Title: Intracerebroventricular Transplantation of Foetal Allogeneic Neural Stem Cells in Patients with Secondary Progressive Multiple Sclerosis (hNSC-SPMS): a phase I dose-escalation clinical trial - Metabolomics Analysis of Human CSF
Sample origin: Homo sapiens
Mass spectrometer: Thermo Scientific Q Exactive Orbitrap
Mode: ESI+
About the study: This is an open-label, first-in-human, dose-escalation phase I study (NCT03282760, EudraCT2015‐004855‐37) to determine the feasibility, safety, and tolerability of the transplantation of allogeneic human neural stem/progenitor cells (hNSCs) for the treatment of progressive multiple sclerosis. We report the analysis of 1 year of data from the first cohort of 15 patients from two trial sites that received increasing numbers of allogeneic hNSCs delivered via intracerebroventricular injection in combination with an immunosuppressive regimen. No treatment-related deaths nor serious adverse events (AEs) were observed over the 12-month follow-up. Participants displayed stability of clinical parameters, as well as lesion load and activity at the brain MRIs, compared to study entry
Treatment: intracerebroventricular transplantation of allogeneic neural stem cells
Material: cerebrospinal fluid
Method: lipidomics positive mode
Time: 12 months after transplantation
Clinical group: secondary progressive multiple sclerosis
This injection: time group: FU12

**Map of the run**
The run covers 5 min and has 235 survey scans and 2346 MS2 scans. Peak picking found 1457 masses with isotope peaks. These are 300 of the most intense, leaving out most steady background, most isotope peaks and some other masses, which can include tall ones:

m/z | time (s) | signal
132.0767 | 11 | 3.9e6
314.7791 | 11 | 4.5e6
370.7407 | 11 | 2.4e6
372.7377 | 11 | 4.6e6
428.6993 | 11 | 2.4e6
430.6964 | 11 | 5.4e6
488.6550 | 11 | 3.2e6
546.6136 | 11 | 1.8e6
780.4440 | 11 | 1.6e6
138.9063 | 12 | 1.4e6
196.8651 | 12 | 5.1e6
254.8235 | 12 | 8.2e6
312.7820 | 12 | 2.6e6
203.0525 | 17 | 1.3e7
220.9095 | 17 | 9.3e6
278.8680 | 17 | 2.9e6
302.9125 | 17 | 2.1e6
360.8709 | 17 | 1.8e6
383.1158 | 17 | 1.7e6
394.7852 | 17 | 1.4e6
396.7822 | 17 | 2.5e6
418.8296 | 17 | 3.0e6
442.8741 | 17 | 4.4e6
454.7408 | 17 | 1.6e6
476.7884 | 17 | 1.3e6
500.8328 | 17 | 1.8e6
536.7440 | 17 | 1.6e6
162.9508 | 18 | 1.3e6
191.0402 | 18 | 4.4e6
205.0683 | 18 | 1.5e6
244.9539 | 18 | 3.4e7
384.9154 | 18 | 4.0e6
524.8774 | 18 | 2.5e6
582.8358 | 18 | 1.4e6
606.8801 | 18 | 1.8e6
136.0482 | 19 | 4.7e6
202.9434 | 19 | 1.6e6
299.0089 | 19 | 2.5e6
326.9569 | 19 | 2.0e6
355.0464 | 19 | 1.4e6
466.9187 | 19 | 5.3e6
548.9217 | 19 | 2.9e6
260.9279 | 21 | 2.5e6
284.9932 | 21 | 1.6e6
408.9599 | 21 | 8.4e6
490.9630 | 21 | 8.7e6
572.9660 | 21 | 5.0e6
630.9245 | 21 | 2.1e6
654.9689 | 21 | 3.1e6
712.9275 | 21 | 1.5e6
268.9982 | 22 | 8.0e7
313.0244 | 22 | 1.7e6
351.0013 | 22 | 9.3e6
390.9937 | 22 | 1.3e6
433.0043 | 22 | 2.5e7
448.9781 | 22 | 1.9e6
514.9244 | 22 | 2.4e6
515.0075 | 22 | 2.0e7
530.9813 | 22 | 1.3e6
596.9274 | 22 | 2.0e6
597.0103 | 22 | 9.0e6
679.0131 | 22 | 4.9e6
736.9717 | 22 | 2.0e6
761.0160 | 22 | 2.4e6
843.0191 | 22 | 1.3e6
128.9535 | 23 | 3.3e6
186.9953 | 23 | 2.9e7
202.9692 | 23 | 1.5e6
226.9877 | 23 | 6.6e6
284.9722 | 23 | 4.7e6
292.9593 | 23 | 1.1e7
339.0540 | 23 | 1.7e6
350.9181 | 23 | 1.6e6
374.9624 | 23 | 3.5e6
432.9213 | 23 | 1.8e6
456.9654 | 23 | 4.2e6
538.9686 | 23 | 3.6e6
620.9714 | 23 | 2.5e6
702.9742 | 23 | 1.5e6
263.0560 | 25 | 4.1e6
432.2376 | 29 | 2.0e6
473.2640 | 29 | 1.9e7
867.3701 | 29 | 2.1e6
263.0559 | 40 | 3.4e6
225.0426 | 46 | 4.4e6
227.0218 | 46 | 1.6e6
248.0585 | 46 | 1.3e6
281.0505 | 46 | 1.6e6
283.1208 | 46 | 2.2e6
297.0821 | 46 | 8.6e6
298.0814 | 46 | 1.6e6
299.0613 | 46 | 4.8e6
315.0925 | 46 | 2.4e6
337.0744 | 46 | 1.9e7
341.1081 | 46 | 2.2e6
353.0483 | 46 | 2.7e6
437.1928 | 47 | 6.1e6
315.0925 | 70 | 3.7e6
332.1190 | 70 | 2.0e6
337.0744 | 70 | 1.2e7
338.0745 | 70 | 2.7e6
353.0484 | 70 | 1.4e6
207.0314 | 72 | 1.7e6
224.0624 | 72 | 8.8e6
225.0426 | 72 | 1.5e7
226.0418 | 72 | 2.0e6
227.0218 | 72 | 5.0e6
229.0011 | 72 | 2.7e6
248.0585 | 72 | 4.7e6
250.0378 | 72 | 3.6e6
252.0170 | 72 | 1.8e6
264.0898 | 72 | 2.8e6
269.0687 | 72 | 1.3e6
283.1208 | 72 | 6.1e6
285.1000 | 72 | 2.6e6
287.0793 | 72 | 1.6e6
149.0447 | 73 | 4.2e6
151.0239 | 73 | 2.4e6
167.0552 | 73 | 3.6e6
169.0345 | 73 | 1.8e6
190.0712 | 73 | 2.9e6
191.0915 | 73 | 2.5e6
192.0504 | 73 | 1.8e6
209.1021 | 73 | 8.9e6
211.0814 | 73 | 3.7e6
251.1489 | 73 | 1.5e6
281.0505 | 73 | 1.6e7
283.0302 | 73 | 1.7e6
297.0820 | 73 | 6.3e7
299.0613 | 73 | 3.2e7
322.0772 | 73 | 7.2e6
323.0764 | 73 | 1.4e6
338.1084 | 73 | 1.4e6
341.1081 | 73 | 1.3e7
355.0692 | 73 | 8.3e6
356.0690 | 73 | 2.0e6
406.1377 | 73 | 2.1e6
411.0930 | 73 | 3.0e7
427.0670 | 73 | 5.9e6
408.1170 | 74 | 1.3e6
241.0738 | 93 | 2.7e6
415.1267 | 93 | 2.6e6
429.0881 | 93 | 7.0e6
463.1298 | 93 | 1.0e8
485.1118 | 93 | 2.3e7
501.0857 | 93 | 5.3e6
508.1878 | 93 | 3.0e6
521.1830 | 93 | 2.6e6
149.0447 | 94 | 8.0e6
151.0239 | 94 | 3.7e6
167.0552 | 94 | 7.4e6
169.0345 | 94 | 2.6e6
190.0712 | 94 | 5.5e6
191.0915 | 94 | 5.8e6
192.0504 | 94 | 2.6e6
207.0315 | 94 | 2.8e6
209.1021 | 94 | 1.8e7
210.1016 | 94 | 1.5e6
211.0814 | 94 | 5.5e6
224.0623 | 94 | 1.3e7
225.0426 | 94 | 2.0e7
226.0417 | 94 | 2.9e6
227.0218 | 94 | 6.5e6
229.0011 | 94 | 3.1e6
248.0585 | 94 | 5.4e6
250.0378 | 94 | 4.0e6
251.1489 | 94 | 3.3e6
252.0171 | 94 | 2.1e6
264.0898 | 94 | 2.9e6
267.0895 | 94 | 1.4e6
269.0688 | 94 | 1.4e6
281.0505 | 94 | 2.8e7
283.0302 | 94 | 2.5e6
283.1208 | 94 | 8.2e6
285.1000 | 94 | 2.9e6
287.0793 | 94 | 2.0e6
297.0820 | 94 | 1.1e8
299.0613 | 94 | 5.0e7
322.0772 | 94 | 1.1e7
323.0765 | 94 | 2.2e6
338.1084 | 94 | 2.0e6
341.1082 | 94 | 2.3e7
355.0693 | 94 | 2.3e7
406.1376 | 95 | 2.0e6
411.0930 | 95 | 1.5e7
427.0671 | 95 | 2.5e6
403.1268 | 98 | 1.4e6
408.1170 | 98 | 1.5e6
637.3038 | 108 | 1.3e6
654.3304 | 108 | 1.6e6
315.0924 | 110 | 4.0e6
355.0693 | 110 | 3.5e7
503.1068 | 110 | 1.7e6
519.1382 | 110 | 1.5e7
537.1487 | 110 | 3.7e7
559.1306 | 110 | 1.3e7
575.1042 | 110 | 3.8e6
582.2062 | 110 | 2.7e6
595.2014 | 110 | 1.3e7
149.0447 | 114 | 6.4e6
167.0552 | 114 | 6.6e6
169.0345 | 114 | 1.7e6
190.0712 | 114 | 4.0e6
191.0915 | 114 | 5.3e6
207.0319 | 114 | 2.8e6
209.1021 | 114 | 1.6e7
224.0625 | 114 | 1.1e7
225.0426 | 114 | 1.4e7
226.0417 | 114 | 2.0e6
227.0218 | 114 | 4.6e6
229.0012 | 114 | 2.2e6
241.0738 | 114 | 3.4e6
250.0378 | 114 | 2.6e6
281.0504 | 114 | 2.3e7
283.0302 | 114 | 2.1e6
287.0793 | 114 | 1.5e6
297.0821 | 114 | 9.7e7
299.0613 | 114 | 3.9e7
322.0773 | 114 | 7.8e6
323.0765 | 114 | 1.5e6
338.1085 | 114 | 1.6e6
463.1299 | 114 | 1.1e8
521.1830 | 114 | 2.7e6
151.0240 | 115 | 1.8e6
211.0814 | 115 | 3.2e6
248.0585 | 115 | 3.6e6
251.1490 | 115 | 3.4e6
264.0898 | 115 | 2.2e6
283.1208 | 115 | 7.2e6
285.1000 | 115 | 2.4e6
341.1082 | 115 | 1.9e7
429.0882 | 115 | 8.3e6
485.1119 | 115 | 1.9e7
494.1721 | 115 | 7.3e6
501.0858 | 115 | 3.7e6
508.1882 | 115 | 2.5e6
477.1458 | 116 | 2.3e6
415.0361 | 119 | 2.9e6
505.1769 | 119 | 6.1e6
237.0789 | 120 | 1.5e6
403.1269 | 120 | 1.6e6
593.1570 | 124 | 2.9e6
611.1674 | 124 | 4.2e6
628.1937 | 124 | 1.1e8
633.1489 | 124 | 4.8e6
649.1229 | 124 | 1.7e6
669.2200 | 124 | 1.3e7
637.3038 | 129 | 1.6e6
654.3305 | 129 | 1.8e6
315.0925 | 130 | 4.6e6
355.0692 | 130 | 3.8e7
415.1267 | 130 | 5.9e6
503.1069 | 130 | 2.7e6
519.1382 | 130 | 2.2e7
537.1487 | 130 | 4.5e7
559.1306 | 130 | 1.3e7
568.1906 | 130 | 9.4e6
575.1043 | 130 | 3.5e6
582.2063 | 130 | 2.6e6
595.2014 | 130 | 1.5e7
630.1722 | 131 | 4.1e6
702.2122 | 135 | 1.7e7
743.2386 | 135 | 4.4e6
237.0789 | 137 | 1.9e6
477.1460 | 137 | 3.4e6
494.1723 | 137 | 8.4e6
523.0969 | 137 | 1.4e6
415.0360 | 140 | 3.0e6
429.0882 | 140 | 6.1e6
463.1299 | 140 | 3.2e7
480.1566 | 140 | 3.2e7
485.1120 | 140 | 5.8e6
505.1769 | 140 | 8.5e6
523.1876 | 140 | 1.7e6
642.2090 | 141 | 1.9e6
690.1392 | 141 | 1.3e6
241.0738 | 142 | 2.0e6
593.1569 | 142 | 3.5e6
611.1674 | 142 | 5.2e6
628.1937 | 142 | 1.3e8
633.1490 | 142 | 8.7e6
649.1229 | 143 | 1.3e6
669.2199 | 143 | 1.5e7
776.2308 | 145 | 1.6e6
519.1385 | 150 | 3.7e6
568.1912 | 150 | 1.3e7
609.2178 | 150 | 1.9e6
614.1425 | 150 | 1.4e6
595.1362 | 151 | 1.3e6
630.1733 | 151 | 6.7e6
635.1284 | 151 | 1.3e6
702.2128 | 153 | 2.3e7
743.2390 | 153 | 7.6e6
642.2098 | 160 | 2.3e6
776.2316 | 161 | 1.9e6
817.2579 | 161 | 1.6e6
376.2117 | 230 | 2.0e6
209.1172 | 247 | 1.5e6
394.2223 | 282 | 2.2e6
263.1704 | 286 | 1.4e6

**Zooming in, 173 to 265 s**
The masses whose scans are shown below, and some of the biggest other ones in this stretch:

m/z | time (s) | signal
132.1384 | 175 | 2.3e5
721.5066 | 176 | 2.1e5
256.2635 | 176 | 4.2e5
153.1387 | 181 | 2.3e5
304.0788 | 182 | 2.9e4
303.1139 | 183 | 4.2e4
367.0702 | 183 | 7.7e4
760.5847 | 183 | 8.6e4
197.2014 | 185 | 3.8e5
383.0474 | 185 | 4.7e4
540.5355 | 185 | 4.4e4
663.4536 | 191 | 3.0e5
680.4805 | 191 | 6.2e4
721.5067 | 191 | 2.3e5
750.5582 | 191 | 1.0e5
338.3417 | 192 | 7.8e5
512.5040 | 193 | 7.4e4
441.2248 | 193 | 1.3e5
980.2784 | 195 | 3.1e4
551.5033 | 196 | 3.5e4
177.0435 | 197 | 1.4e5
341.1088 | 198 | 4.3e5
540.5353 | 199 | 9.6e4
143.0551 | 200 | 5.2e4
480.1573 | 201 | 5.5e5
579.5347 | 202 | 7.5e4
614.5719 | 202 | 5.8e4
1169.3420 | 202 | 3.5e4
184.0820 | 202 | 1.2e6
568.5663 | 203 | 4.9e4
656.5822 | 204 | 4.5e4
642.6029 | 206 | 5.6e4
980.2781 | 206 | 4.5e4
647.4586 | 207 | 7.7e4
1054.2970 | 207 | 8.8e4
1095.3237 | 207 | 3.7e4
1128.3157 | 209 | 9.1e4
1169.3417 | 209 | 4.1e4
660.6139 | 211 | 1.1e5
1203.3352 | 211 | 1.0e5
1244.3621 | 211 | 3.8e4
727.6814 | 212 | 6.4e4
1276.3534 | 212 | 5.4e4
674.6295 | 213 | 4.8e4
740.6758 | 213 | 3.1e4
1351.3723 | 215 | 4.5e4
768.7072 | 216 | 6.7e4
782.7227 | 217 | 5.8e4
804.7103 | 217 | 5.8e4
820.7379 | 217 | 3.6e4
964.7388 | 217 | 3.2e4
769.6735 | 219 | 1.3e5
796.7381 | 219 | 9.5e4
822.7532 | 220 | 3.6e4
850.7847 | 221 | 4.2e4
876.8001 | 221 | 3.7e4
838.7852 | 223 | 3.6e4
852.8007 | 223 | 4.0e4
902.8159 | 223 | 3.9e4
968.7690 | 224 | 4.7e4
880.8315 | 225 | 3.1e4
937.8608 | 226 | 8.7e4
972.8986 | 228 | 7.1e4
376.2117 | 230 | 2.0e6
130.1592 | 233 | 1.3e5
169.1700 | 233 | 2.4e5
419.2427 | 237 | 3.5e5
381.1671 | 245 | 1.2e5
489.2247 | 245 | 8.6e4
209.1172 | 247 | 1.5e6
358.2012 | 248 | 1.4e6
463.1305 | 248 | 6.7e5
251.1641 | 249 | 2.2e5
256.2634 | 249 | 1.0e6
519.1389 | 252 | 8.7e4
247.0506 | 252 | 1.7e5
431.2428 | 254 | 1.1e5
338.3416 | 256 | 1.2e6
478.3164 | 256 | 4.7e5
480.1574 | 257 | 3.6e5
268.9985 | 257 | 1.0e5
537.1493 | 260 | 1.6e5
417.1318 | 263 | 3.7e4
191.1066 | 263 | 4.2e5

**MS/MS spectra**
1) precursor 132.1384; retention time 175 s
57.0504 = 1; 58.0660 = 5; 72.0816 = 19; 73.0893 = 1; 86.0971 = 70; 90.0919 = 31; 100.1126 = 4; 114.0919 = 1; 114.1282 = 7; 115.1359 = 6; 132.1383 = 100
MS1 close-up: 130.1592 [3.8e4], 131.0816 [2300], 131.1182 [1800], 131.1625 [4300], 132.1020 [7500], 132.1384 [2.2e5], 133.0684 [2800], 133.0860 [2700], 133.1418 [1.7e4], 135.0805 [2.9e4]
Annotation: C7H18NO+; most likely C7H17NO as [M+H]+. No structure assigned. Likely class: Organonitrogen compounds.
Structure candidates for C7H17NO [M+H]+, most likely first:
N-methyl-N-propylpropan-1-amine oxide, CCC[N+](C)([O-])CCC (in silico): 13%
none of these: 87%
Assigned peaks:
58.0660 C3H8N+ (loss of C4H10O)
72.0816 C4H10N+ (loss of C3H8O)
86.0971 C5H12N+ (loss of C2H6O)
90.0919 C4H12NO+ (loss of C3H6)
100.1126 C6H14N+ (loss of CH4O)
114.1282 C7H16N+ (loss of H2O)
132.1383 C7H18NO+ precursor

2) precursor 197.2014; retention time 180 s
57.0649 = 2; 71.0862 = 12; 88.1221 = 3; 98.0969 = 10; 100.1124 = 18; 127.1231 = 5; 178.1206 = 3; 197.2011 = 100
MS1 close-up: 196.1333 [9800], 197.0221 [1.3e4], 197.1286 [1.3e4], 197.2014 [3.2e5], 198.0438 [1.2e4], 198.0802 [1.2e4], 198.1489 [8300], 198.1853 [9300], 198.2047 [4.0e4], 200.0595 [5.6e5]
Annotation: Ion formula C12H25N2+; adduct and structure open.
Assigned peaks:
71.0862 C5H11+
98.0969 C6H12N+ (loss of C6H13N)
100.1124 C6H14N+ (loss of C6H11N)
127.1231 C7H15N2+ (loss of C5H10)
197.2011 C12H25N2+ precursor

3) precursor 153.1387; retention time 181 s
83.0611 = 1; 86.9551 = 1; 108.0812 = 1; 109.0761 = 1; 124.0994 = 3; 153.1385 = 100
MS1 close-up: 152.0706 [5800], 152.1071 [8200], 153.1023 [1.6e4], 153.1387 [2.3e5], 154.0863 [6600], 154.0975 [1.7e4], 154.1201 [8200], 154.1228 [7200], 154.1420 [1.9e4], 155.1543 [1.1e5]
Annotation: Ion formula C9H17N2+; adduct and structure open.
Assigned peaks:
83.0611 C4H7N2+ (loss of C5H10)
108.0812 C7H10N+ (loss of C2H7N)
109.0761 C6H9N2+ (loss of C3H8)
153.1385 C9H17N2+ precursor

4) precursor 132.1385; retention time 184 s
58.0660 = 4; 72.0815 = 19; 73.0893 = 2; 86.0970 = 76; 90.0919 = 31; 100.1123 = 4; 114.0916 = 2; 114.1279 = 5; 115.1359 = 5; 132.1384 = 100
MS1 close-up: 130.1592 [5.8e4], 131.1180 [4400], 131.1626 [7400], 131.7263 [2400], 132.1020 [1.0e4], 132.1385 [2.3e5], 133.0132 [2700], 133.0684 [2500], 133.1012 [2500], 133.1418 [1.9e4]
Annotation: Ion formula C7H18NO+; adduct and structure open. Likely class: Organonitrogen compounds.
Assigned peaks:
58.0660 C3H8N+ (loss of C4H10O)
72.0815 C4H10N+ (loss of C3H8O)
86.0970 C5H12N+ (loss of C2H6O)
90.0919 C4H12NO+ (loss of C3H6)
100.1123 C6H14N+ (loss of CH4O)
114.1279 C7H16N+ (loss of H2O)
132.1384 C7H18NO+ precursor

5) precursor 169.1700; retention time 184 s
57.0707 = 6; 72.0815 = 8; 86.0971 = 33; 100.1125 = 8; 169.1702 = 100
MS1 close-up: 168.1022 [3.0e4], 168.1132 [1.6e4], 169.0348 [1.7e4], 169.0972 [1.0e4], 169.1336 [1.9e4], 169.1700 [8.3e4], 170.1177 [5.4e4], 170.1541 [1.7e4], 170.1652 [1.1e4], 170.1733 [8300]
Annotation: Ion formula C10H21N2+; adduct and structure open.
Assigned peaks:
57.0707 C4H9+
72.0815 C4H10N+ (loss of C6H11N)
86.0971 C5H12N+ (loss of C5H9N)
100.1125 C6H14N+ (loss of C4H7N)
169.1702 C10H21N2+ precursor

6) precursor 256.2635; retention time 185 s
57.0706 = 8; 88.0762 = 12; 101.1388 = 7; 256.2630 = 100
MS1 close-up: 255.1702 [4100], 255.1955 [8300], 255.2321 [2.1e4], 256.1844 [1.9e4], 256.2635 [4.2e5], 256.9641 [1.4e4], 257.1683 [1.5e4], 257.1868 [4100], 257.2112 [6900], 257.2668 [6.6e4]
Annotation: Ion formula C16H34NO+; adduct and structure open.
Structure candidates for C16H33NO [M+H]+, most likely first:
Palmitamide, CCCCCCCCCCCCCCCC(N)=O: 34%
none of these: 66%
Assigned peaks:
57.0706 C4H9+
88.0762 C4H10NO+
256.2630 C16H34NO+ precursor

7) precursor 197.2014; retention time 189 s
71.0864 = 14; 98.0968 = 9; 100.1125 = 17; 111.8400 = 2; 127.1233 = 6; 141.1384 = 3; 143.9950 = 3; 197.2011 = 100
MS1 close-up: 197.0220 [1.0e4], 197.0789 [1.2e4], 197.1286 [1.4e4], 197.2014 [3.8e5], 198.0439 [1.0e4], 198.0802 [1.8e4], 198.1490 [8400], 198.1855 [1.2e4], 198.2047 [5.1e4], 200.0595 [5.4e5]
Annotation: Ion formula C12H25N2+; adduct and structure open.
Assigned peaks:
71.0864 C5H11+
98.0968 C6H12N+ (loss of C6H13N)
100.1125 C6H14N+ (loss of C6H11N)
127.1233 C7H15N2+ (loss of C5H10)
141.1384 C8H17N2+ (loss of C4H8)
197.2011 C12H25N2+ precursor

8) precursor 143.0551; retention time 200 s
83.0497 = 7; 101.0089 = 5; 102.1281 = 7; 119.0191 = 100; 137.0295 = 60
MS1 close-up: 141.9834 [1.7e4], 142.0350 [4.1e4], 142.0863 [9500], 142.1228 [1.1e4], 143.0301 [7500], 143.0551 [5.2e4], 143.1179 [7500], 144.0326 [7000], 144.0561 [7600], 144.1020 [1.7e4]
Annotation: Likely magnesium adduct ion: MgC5H11O3+.

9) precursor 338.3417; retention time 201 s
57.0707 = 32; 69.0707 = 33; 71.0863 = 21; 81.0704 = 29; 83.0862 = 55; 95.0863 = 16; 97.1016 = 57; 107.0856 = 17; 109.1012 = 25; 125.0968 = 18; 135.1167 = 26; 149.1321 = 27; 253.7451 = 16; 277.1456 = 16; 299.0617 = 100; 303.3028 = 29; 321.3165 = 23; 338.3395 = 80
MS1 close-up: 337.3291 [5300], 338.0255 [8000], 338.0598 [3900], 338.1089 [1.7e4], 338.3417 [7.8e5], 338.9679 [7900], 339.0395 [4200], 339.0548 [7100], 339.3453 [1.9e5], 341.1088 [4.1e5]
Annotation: Precursor loses NH3 to 321.3165.

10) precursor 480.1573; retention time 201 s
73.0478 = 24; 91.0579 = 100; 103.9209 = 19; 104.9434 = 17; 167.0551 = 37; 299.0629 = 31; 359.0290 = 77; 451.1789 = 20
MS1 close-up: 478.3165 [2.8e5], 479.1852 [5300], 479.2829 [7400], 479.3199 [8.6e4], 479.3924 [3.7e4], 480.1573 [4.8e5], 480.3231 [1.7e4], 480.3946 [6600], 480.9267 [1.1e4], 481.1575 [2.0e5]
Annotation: Likely siloxane background ion.

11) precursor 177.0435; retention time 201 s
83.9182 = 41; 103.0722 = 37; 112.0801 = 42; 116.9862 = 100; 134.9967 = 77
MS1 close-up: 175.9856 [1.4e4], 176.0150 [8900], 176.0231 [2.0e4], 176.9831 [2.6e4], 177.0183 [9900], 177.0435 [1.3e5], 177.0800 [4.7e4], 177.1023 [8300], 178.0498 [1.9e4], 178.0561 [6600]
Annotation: Likely calcium adduct ion: CaC5H13O4+. This scan alone may not settle the call.

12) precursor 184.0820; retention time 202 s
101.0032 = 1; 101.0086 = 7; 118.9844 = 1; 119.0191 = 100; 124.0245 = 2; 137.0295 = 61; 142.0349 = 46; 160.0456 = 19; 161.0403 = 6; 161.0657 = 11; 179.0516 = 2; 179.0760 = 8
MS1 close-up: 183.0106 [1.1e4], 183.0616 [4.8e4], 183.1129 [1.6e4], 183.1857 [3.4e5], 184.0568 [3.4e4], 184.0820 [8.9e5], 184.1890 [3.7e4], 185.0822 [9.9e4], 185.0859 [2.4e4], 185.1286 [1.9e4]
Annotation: Likely magnesium adduct ion: MgC7H14NO3+.

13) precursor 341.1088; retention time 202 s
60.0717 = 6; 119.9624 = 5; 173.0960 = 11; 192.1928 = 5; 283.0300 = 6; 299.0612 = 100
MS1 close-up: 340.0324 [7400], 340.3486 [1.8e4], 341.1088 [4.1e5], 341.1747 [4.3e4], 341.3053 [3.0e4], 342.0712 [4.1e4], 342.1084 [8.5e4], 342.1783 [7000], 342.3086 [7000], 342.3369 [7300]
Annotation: Likely siloxane background ion.

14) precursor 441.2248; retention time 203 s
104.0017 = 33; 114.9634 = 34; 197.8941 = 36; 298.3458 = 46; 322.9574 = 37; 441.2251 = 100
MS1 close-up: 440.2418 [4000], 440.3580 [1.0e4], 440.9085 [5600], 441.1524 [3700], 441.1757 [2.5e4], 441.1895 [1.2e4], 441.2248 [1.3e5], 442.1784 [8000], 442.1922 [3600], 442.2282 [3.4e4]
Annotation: Best ion formula, uncertain: C24H34NaO6+. Much of the strong signal is not assigned to this ion.

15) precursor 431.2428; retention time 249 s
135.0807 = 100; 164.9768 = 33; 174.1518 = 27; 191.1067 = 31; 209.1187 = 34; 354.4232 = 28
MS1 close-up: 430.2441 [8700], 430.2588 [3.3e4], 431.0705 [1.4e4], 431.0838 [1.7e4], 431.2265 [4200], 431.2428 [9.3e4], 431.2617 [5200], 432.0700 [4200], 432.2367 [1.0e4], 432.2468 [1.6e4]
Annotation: Best ion formula, uncertain: C25H35O6+.
Structure candidates for C25H34O6 [M+H]+, most likely first:
CCCCOCC(=O)COc1ccc(C(C)(C)c2ccc(OCC(O)CO)cc2)cc1: 11%
none of these: 89%
Assigned peaks:
135.0807 C9H11O+
191.1067 C12H15O2+
209.1187 C12H17O3+

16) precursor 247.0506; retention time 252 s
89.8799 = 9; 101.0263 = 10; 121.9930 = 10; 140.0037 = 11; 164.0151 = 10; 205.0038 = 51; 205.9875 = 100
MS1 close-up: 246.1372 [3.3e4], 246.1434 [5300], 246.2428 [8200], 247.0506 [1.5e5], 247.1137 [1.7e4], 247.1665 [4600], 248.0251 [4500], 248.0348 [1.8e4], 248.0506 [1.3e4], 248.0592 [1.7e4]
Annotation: Likely inorganic or metal-containing ion. This scan alone may not settle the call.

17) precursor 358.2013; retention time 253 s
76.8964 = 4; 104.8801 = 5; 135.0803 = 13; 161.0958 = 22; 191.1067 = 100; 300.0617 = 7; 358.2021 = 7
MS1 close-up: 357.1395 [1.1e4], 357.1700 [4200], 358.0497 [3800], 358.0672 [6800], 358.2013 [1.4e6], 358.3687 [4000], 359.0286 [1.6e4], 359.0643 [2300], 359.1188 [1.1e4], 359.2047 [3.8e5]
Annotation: Likely Bisphenol A diglycidyl ether, CC(C)(c1ccc(OCC2CO2)cc1)c1ccc(OCC2CO2)cc1 (C21H24O4, [M+NH4]+). Likely class: Benzene and substituted derivatives.
Structure candidates for C21H24O4 [M+NH4]+, most likely first:
Bisphenol A diglycidyl ether, CC(C)(c1ccc(OCC2CO2)cc1)c1ccc(OCC2CO2)cc1: 89%
none of these: 11%
Assigned peaks:
135.0803 C9H11O+
161.0958 C11H13O+
191.1067 C12H15O2+ (*C(C)(C)c1ccc(OCC2CO2)cc1)
358.2021 C21H28NO4+ precursor

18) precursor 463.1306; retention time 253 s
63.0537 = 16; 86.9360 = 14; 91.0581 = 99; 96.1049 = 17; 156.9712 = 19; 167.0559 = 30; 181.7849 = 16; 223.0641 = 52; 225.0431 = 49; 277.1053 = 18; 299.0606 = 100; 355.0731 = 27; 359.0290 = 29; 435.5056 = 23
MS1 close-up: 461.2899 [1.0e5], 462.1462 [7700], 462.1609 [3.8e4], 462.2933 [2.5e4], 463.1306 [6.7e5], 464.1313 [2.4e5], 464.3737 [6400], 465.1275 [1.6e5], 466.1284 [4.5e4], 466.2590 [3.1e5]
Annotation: Likely siloxane background ion.

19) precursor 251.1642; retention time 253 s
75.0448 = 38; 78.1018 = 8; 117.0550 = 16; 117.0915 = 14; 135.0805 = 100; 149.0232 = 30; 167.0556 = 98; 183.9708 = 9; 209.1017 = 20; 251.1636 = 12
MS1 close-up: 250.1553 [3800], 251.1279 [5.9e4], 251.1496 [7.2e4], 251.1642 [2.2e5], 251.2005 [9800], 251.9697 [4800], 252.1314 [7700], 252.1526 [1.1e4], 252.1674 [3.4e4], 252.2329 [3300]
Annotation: Best ion formula, uncertain: C15H23O3+.
Assigned peaks:
75.0448 C3H7O2+
117.0550 C5H9O3+
117.0915 C6H13O2+
135.0805 C9H11O+
251.1636 C15H23O3+ precursor

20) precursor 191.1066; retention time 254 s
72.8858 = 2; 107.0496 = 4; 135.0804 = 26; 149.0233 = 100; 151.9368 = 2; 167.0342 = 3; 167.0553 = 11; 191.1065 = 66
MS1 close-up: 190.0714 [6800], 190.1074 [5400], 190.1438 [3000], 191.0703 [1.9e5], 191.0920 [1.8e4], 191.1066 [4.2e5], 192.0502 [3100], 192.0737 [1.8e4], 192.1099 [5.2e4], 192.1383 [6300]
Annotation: Ion formula C12H15O2+; adduct and structure open. Another ion of the same compound would help confirm this. Much of the strong signal is not assigned to this ion.

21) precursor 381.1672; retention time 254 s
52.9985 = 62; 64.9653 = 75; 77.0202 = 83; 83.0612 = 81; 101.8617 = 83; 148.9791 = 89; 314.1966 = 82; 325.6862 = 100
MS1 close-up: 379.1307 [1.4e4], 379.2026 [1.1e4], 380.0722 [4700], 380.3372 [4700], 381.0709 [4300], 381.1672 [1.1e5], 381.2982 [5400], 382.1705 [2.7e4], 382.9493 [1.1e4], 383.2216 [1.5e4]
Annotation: Ion formula C21H26NaO5+; adduct and structure open. Another ion of the same compound would help confirm this. Much of the strong signal is not assigned to this ion.

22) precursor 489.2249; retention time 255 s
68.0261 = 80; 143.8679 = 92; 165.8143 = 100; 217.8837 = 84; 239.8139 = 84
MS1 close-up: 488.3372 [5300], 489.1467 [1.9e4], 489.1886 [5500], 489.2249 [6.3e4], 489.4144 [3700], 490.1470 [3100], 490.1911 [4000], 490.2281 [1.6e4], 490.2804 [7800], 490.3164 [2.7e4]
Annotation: Ion formula C28H34NaO6+; adduct and structure open. Another ion of the same compound would help confirm this. Much of the strong signal is not assigned to this ion.

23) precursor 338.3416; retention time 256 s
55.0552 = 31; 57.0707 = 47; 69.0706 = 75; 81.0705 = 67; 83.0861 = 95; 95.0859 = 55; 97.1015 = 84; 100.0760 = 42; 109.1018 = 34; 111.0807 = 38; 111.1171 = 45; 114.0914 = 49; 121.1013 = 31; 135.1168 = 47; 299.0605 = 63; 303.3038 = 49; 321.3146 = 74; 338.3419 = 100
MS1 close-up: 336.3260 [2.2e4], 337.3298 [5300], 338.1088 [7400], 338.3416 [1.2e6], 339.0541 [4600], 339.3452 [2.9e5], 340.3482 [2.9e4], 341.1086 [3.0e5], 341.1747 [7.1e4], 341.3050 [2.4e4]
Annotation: A weak lead: FA 22:1 amide, C22H43NO, [M+H]+.
Assigned peaks:
55.0552 C4H7+
57.0707 C4H9+
69.0706 C5H9+
81.0705 C6H9+
83.0861 C6H11+
95.0859 C7H11+
97.1015 C7H13+
100.0760 C5H10NO+
109.1018 C8H13+
111.0807 C7H11O+
111.1171 C8H15+
114.0914 C6H12NO+
121.1013 C9H13+
135.1168 C10H15+
338.3419 C22H44NO+ precursor

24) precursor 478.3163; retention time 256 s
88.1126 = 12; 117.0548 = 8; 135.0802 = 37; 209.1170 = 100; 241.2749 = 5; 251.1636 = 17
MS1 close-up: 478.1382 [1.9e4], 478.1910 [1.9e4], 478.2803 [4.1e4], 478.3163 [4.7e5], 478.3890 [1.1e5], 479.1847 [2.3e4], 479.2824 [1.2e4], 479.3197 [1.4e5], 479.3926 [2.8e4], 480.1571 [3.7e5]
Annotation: Ion formula C27H44NO6+; adduct and structure open. This scan alone may not settle the call.

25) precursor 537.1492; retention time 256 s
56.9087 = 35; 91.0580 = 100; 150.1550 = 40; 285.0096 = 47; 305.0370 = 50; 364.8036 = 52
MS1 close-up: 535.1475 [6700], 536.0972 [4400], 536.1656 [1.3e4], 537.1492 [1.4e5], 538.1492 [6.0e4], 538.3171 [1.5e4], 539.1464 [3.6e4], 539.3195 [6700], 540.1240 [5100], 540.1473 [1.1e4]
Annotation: Likely siloxane background ion. This scan alone may not settle the call.

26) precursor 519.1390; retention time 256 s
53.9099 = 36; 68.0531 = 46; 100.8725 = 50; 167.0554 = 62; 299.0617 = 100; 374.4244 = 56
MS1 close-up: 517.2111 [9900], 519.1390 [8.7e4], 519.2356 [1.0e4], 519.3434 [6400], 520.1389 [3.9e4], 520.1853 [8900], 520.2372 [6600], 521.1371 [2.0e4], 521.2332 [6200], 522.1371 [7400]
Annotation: Likely siloxane background ion. This scan alone may not settle the call.

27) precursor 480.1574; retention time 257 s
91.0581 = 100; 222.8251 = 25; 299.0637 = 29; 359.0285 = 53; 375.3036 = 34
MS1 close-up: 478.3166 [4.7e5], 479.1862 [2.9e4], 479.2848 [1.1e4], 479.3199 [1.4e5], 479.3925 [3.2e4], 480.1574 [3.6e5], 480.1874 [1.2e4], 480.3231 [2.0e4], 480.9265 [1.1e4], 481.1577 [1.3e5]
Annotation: Likely siloxane background ion. This scan alone may not settle the call.

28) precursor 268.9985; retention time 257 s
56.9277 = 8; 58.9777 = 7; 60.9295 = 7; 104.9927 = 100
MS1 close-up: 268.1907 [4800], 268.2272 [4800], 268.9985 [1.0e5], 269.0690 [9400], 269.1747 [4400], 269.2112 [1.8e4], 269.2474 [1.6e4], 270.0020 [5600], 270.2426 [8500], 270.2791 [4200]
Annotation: Likely salt cluster ion: C6H9O6Na4+. This scan alone may not settle the call.

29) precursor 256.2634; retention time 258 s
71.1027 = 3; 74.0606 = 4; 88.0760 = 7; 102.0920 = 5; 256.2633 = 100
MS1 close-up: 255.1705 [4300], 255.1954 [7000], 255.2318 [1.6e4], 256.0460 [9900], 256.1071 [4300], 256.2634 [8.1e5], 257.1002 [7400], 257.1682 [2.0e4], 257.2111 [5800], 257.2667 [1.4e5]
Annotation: Likely Palmitamide, CCCCCCCCCCCCCCCC(N)=O or a close isomer (C16H33NO, [M+H]+).
Structure candidates for C16H33NO [M+H]+, most likely first:
Palmitamide, CCCCCCCCCCCCCCCC(N)=O: 48%
none of these: 52%
Assigned peaks:
74.0606 C3H8NO+
88.0760 C4H10NO+
102.0920 C5H12NO+
256.2633 C16H34NO+ precursor

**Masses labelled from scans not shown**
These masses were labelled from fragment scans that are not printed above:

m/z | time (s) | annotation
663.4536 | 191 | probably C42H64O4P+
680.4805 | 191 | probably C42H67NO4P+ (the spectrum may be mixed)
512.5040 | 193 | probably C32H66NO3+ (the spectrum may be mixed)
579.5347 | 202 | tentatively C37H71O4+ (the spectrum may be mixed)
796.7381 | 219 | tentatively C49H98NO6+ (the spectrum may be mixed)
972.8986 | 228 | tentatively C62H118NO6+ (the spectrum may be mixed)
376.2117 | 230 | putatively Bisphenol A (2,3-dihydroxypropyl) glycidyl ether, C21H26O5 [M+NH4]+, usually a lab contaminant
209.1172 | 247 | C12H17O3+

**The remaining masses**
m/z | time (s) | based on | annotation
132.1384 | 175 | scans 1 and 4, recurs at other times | probably C7H17NO [M+H]+ (perhaps background, or a peak's tail)
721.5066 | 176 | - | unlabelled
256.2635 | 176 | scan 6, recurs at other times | C16H34NO+ (perhaps background, or a peak's tail)
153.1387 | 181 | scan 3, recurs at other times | C9H17N2+ (perhaps background, or a peak's tail)
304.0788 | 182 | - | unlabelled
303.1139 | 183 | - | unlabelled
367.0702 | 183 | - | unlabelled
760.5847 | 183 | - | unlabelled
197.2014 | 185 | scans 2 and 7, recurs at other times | C12H25N2+ (perhaps background, or a peak's tail)
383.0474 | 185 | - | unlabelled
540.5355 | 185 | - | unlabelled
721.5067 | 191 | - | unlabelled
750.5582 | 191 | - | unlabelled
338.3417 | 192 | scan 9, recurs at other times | unlabelled (perhaps background, or a peak's tail)
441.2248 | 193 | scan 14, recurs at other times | tentatively C24H34NaO6+ (the spectrum may be mixed) (perhaps background, or a peak's tail)
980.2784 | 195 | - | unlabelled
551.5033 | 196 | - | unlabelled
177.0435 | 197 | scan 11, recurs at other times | probably a calcium adduct ion (perhaps background, or a peak's tail)
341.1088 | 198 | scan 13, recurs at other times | probably a siloxane background ion (perhaps background, or a peak's tail)
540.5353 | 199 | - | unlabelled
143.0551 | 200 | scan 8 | probably a magnesium adduct ion
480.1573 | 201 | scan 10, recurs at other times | probably a siloxane background ion (perhaps background, or a peak's tail)
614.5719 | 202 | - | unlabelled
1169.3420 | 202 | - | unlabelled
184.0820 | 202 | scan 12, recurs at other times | probably a magnesium adduct ion (perhaps background, or a peak's tail)
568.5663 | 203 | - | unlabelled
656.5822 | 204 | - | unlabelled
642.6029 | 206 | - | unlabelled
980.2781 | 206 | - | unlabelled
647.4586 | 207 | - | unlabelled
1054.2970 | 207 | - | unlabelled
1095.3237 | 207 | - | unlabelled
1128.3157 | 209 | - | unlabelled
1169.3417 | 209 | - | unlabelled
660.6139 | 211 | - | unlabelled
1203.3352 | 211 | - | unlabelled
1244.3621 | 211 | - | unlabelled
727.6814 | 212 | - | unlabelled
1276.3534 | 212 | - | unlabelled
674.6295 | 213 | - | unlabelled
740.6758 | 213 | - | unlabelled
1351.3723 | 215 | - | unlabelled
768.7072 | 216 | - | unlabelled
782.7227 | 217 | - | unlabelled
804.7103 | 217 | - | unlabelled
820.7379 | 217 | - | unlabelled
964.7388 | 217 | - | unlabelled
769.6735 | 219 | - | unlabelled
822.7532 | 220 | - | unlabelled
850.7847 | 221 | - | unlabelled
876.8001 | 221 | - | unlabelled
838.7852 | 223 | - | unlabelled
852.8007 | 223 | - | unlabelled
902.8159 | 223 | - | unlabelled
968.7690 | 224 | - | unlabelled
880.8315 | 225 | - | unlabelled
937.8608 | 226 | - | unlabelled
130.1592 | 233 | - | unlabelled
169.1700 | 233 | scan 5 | C10H21N2+
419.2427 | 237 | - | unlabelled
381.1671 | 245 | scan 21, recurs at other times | probably C21H26NaO5+ (the spectrum may be mixed) (perhaps background, or a peak's tail)
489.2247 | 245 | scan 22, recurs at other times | probably C28H34NaO6+ (the spectrum may be mixed) (perhaps background, or a peak's tail)
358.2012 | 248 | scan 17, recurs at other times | likely Bisphenol A diglycidyl ether, C21H24O4 [M+NH4]+, usually a lab contaminant (perhaps background, or a peak's tail)
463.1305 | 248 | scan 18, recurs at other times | probably a siloxane background ion (perhaps background, or a peak's tail)
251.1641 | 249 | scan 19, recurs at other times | tentatively C15H23O3+ (perhaps background, or a peak's tail)
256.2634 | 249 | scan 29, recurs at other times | likely Palmitamide or an isomer, C16H33NO [M+H]+, usually a lab contaminant (perhaps background, or a peak's tail)
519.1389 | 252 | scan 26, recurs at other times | probably a siloxane background ion (perhaps background, or a peak's tail)
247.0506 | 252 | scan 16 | probably an inorganic or metal-containing ion
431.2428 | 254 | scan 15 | tentatively C25H35O6+
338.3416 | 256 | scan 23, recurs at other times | tentatively FA 22:1 amide, C22H43NO [M+H]+, usually a lab contaminant (perhaps background, or a peak's tail)
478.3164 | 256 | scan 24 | probably C27H44NO6+
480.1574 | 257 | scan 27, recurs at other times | probably a siloxane background ion (perhaps background, or a peak's tail)
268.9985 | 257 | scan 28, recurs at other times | probably a salt cluster ion (perhaps background, or a peak's tail)
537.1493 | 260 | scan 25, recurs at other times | probably a siloxane background ion (perhaps background, or a peak's tail)
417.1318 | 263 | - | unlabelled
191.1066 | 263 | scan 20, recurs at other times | probably C12H15O2+ (the spectrum may be mixed) (perhaps background, or a peak's tail)